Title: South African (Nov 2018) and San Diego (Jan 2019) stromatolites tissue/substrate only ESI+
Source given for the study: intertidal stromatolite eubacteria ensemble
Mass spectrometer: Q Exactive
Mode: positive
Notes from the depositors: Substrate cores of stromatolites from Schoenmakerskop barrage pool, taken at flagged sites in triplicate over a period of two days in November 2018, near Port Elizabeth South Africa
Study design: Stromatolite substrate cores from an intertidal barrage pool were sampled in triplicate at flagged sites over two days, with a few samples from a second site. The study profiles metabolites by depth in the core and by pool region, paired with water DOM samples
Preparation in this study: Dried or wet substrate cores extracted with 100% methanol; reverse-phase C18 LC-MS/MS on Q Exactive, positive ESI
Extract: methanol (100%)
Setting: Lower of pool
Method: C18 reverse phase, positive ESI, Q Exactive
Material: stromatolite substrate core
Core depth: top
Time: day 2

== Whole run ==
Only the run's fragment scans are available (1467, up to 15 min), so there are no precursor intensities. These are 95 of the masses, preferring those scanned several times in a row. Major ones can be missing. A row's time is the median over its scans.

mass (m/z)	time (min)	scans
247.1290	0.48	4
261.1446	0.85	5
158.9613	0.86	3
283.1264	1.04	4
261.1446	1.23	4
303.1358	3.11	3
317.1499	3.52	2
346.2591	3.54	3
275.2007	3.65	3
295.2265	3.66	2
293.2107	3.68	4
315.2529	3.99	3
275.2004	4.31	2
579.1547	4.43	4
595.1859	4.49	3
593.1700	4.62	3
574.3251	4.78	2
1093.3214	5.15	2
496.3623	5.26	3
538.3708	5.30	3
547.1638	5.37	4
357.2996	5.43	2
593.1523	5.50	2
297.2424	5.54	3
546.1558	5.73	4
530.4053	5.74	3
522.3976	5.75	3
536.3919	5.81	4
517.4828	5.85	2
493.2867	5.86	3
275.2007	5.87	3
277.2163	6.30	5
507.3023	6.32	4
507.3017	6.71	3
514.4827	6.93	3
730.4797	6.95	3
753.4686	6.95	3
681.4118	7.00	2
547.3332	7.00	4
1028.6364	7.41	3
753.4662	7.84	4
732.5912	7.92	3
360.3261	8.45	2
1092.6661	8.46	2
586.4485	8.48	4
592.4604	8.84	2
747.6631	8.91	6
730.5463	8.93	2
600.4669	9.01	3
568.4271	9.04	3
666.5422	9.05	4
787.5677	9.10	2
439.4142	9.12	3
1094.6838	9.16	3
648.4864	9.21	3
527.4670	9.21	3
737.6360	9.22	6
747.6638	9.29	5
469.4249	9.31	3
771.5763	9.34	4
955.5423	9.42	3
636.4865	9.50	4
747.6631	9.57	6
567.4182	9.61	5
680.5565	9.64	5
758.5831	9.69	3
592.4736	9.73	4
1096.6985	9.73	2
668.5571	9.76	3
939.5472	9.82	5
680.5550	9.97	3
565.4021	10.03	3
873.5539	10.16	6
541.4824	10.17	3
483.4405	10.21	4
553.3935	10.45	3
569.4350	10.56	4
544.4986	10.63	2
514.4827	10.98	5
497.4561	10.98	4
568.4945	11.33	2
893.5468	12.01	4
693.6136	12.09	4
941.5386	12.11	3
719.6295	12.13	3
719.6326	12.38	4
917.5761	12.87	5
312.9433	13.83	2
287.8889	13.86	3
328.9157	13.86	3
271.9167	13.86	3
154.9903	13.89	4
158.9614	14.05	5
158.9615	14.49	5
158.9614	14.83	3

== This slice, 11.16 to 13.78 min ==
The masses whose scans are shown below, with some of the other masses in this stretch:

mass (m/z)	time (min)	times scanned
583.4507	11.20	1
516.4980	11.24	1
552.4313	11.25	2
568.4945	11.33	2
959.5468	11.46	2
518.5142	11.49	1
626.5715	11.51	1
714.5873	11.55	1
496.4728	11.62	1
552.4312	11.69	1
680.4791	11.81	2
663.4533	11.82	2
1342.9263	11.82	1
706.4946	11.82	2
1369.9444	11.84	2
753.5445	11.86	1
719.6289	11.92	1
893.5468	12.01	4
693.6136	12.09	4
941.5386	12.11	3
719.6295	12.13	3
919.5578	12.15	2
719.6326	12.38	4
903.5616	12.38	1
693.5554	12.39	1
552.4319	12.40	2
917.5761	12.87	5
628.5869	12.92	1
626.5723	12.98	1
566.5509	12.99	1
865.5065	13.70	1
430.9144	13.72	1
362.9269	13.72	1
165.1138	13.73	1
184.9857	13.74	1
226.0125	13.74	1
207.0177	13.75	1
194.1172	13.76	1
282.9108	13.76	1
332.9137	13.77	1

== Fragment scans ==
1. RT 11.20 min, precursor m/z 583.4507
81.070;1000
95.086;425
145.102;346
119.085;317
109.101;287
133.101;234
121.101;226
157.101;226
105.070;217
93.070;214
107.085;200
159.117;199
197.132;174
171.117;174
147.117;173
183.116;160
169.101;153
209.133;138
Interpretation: Formula candidates: C41H59O2+ 0.86. Under C41H59O2+: fragments: 209.133 C16H17+, 197.132 C15H17+, 183.116 C14H15+, 171.117 C13H15+, 169.101 C13H13+, 159.117 C12H15+, 157.101 C12H13+, 147.117 C11H15+, 145.102 C11H13+, 133.101 C10H13+, 121.101 C9H13+, 119.085 C9H11+, 109.101 C8H13+, 107.085 C8H11+, 105.070 C8H9+, 95.086 C7H11+, 93.070 C7H9+, 81.070 C6H9+.

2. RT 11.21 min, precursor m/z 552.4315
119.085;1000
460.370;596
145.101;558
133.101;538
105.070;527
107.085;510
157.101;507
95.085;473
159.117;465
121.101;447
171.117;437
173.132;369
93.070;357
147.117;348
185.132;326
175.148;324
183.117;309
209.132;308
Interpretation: By mass alone: 173.132 C13H17+, 171.117 C13H15+, 159.117 C12H15+, 157.101 C12H13+, 147.117 C11H15+, 145.101 C11H13+, 133.101 C10H13+, 121.101 C9H13+, 119.085 C9H11+, 107.085 C8H11+, 105.070 C8H9+, 95.085 C7H11+, 93.070 C7H9+. Formula candidates: C38H54N3+ 0.18.

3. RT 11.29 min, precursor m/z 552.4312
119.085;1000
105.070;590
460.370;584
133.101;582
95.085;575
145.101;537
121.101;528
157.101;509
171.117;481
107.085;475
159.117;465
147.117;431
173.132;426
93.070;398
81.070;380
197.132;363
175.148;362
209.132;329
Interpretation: By mass alone: 173.132 C13H17+, 171.117 C13H15+, 159.117 C12H15+, 157.101 C12H13+, 147.117 C11H15+, 145.101 C11H13+, 133.101 C10H13+, 121.101 C9H13+, 119.085 C9H11+, 107.085 C8H11+, 105.070 C8H9+, 95.085 C7H11+, 93.070 C7H9+, 81.070 C6H9+. Formula candidates: C38H54N3+ 0.20.

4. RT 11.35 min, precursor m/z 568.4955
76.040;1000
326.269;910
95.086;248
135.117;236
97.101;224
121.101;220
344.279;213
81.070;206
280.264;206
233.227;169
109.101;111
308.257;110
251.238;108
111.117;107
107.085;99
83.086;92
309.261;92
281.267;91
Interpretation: Likely formula C34H65NO5 ([M+H]+, ion C34H66NO5+). Estimated probability 0.84. Likely class: Carboxylic acids and derivatives. This scan alone may not settle the call.
Assigned peaks: m/z 76.040 C2H6NO2+; m/z 81.070 C6H9+; m/z 83.086 C6H11+; m/z 95.086 C7H11+; m/z 97.101 C7H13+; m/z 107.085 C8H11+; m/z 109.101 C8H13+; m/z 111.117 C8H15+; m/z 121.101 C9H13+; m/z 135.117 C10H15+; m/z 233.227 C17H29+; m/z 280.264 C18H34NO+; m/z 308.257 C19H34NO2+; m/z 326.269 C19H36NO3+; m/z 344.279 C19H38NO4+
Chance of each structure for C34H65NO5 [M+H]+: CC(C)CCCCCCCCCCCC(=O)OC(CCCCCCCCCCCC(C)C)CC(=O)NCC(=O)O (39%); not listed (61%)

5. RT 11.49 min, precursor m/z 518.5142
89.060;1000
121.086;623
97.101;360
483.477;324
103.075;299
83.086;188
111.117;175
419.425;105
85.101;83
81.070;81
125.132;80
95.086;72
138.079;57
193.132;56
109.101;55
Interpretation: Best ion formula, uncertain: C31H68NO4+. This ion alone may not settle the call. Estimated probability 0.81.
Assigned peaks: m/z 81.070 C6H9+; m/z 83.086 C6H11+; m/z 85.101 C6H13+; m/z 95.086 C7H11+; m/z 97.101 C7H13+; m/z 103.075 C5H11O2+; m/z 109.101 C8H13+; m/z 111.117 C8H15+; m/z 121.086 C5H13O3+; m/z 125.132 C9H17+; m/z 419.425 C29H55O+; m/z 483.477 C31H63O3+

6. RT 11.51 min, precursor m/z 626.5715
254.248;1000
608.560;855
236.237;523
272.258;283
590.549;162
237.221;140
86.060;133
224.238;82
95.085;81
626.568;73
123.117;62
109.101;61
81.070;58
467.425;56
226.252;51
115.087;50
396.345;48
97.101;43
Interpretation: Tentatively the lipid Cer 38:1;O4 (C38H75NO5, [M+H]+). Estimated probability 0.62.
Assigned peaks: m/z 81.070 C6H9+; m/z 86.060 C4H8NO+; m/z 95.085 C7H11+; m/z 97.101 C7H13+; m/z 109.101 C8H13+; m/z 123.117 C9H15+; m/z 224.238 C15H30N+; m/z 226.252 C15H32N+; m/z 236.237 C16H30N+; m/z 237.221 C16H29O+; m/z 254.248 C16H32NO+; m/z 272.258 C16H34NO2+; m/z 590.549 C38H72NO3+; m/z 608.560 C38H74NO4+; m/z 626.568 C38H76NO5+ precursor

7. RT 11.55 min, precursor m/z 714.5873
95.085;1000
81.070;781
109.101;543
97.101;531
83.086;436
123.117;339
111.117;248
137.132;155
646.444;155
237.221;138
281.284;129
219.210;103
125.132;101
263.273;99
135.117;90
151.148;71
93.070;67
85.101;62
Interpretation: [M+NH4]+ of C41H76O8; a weak lead is 2,3-diacetyloxypropyl 12-hexadecanoyloxyoctadecanoate, CCCCCCCCCCCCCCCC(=O)OC(CCCCCC)CCCCCCCCCCC(=O)OCC(COC(C)=O)OC(C)=O or something close to it. Estimated probability 0.51.
Assigned peaks: m/z 81.070 C6H9+; m/z 83.086 C6H11+; m/z 85.101 C6H13+; m/z 93.070 C7H9+; m/z 95.085 C7H11+; m/z 97.101 C7H13+; m/z 109.101 C8H13+; m/z 111.117 C8H15+; m/z 123.117 C9H15+; m/z 125.132 C9H17+; m/z 135.117 C10H15+; m/z 137.132 C10H17+; m/z 151.148 C11H19+; m/z 219.210 C16H27+; m/z 237.221 C16H29O+; m/z 263.273 C19H35+; m/z 281.284 C19H37O+

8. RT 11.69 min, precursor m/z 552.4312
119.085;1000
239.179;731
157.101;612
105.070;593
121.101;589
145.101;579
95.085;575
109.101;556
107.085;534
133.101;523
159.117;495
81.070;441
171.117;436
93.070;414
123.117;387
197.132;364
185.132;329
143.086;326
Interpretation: By mass alone: 171.117 C13H15+, 159.117 C12H15+, 157.101 C12H13+, 145.101 C11H13+, 143.086 C11H11+, 133.101 C10H13+, 123.117 C9H15+, 121.101 C9H13+, 119.085 C9H11+, 109.101 C8H13+, 107.085 C8H11+, 105.070 C8H9+, 95.085 C7H11+, 93.070 C7H9+, 81.070 C6H9+. Formula candidates: C38H54N3+ 0.22.

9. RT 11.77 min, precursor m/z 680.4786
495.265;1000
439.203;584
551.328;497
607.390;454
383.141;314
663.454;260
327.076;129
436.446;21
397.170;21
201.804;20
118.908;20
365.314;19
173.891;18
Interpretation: Likely Tris(2,4-di-tert-butylphenyl)phosphate, CC(C)(C)c1ccc(OP(=O)(Oc2ccc(C(C)(C)C)cc2C(C)(C)C)Oc2ccc(C(C)(C)C)cc2C(C)(C)C)c(C(C)(C)C)c1 (C42H63O4P, [M+NH4]+). Estimated probability 0.84.
Assigned peaks: m/z 383.141 C22H24O4P+; m/z 439.203 C26H32O4P+; m/z 495.265 C30H40O4P+; m/z 551.328 C34H48O4P+; m/z 607.390 C38H56O4P+; m/z 663.454 C42H64O4P+
Chance of each structure for C42H63O4P [M+NH4]+: Tris(2,4-di-tert-butylphenyl)phosphate, CC(C)(C)c1ccc(OP(=O)(Oc2ccc(C(C)(C)C)cc2C(C)(C)C)Oc2ccc(C(C)(C)C)cc2C(C)(C)C)c(C(C)(C)C)c1 (84%); not listed (16%)

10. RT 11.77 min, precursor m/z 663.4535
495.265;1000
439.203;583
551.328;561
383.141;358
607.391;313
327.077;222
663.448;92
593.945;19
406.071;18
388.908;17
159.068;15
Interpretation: Comes out with scan 9, and together they fit one molecule, C42H63O4P, as [M+NH4]+ there and [M+H]+ here. [M+H]+, C42H63O4P, CC(C)(C)c1ccc(OP(=O)(Oc2ccc(C(C)(C)C)cc2C(C)(C)C)Oc2ccc(C(C)(C)C)cc2C(C)(C)C)c(C(C)(C)C)c1, Tris(2,4-di-tert-butylphenyl)phosphate [level 2].
Assigned peaks: m/z 383.141 C22H24O4P+; m/z 439.203 C26H32O4P+; m/z 495.265 C30H40O4P+; m/z 551.328 C34H48O4P+; m/z 607.391 C38H56O4P+; m/z 663.448 C42H64O4P+ precursor

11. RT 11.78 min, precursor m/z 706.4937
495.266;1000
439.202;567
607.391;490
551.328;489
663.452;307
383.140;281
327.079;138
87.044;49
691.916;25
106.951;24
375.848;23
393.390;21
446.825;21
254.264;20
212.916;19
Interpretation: Formula candidates: C46H64N3O3+ 0.31.

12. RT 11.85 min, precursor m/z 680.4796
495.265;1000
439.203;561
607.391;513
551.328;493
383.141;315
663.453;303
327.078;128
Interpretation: Likely Tris(2,4-di-tert-butylphenyl)phosphate, CC(C)(C)c1ccc(OP(=O)(Oc2ccc(C(C)(C)C)cc2C(C)(C)C)Oc2ccc(C(C)(C)C)cc2C(C)(C)C)c(C(C)(C)C)c1 (C42H63O4P, [M+NH4]+). Estimated probability 0.84.
Assigned peaks: m/z 327.078 C18H16O4P+; m/z 383.141 C22H24O4P+; m/z 439.203 C26H32O4P+; m/z 495.265 C30H40O4P+; m/z 551.328 C34H48O4P+; m/z 607.391 C38H56O4P+; m/z 663.453 C42H64O4P+
Chance of each structure for C42H63O4P [M+NH4]+: Tris(2,4-di-tert-butylphenyl)phosphate, CC(C)(C)c1ccc(OP(=O)(Oc2ccc(C(C)(C)C)cc2C(C)(C)C)Oc2ccc(C(C)(C)C)cc2C(C)(C)C)c(C(C)(C)C)c1 (84%); not listed (16%)

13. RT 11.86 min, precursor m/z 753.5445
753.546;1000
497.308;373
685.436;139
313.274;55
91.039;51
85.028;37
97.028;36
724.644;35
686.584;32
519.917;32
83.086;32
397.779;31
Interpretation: By mass alone: 97.028 C5H5O2+, 91.039 C3H7O3+, 85.028 C4H5O2+, 83.086 C6H11+.

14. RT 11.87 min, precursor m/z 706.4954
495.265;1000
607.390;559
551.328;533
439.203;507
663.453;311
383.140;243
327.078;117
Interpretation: Formula candidates: C44H69NO4P+ 0.15.

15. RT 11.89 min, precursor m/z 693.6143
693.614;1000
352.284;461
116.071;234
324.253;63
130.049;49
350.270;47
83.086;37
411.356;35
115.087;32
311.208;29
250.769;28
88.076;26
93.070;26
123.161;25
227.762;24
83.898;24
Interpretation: Best ion formula, uncertain: C42H81N2O5+. The call may need more than this one scan. Estimated probability 0.64.
Assigned peaks: m/z 83.086 C6H11+; m/z 88.076 C4H10NO+; m/z 93.070 C7H9+; m/z 115.087 C5H11N2O+; m/z 116.071 C5H10NO2+; m/z 130.049 C5H8NO3+; m/z 324.253 C19H34NO3+; m/z 350.270 C24H34N2+•; m/z 352.284 C21H38NO3+; m/z 693.614 C42H81N2O5+ precursor

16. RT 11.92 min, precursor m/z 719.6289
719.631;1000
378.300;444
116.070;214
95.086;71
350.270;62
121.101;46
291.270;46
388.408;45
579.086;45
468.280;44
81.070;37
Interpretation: Formula candidates: C44H83N2O5+ 0.56. Under C44H83N2O5+: fragments: 378.300 C23H40NO3+, 121.101 C9H13+, 116.070 C5H10NO2+, 95.086 C7H11+, 81.070 C6H9+.

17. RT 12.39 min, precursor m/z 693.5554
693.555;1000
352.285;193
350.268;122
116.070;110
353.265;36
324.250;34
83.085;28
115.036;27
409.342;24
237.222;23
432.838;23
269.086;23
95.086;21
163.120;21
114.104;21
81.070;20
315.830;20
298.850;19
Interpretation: By mass alone: 116.070 C5H10NO2+, 95.086 C7H11+, 83.085 C6H11+, 81.070 C6H9+.

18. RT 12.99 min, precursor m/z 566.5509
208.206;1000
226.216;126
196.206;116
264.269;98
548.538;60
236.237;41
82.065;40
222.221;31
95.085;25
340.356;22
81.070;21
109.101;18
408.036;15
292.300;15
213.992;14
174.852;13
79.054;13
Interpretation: Tentatively the lipid Cer 36:1;O2 (C36H71NO3, [M+H]+). Estimated probability 0.63.
Assigned peaks: m/z 82.065 C5H8N+; m/z 196.206 C13H26N+; m/z 208.206 C14H26N+; m/z 226.216 C14H28NO+; m/z 236.237 C16H30N+; m/z 264.269 C18H34N+; m/z 548.538 C36H70NO2+

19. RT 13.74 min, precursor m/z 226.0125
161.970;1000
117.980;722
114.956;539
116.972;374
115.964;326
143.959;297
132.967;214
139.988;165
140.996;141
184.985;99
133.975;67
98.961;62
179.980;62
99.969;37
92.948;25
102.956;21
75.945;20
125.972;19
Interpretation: Reads as inorganic or metal-containing ion. Estimated probability 0.80.

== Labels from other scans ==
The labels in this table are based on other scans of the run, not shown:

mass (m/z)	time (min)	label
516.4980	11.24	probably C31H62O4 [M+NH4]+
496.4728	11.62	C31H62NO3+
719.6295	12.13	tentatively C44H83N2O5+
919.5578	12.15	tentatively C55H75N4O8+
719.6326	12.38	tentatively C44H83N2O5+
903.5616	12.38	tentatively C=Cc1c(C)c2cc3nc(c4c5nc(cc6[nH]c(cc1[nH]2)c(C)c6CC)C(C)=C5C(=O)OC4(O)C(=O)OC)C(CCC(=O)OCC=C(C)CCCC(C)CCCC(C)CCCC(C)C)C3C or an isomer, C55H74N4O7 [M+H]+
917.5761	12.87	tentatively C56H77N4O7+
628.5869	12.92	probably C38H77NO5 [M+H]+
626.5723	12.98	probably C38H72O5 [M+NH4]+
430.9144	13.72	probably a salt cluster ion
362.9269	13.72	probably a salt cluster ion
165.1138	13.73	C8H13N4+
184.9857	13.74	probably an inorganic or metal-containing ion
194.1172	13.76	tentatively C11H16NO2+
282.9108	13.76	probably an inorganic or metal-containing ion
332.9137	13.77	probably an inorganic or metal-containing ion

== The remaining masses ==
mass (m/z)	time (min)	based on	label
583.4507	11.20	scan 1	unassigned
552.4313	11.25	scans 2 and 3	unassigned
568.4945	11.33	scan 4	probably C34H65NO5 [M+H]+
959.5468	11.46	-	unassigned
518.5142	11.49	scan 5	tentatively C31H68NO4+
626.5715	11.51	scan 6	tentatively Cer 38:1;O4, C38H75NO5 [M+H]+
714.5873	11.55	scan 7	tentatively 2,3-diacetyloxypropyl 12-hexadecanoyloxyoctadecanoate or an isomer, C41H76O8 [M+NH4]+
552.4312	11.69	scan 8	unassigned
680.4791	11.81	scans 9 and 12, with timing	probably [M+NH4]+ of the molecule that gives 663.4533 (putatively Tris(2,4-di-tert-butylphenyl)phosphate), usually a lab contaminant
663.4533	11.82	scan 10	putatively Tris(2,4-di-tert-butylphenyl)phosphate, C42H63O4P [M+H]+, usually a lab contaminant
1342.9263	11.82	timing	probably [2M+NH4]+ of the molecule that gives 663.4533 (putatively Tris(2,4-di-tert-butylphenyl)phosphate), usually a lab contaminant
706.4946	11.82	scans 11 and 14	unassigned
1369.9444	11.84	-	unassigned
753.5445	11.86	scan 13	unassigned
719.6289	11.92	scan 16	unassigned
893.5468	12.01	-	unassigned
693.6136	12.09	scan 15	tentatively C42H81N2O5+
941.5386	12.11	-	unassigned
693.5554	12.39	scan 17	unassigned
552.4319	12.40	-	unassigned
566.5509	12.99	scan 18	tentatively Cer 36:1;O2, C36H71NO3 [M+H]+
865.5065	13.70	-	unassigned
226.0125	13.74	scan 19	probably an inorganic or metal-containing ion
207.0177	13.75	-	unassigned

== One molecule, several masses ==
- At 11.82 min, 3 masses probably come from one molecule, putatively Tris(2,4-di-tert-butylphenyl)phosphate (C42H63O4P), usually a lab contaminant: 663.4533 [M+H]+, 680.4791 [M+NH4]+ and 1342.9263 [2M+NH4]+.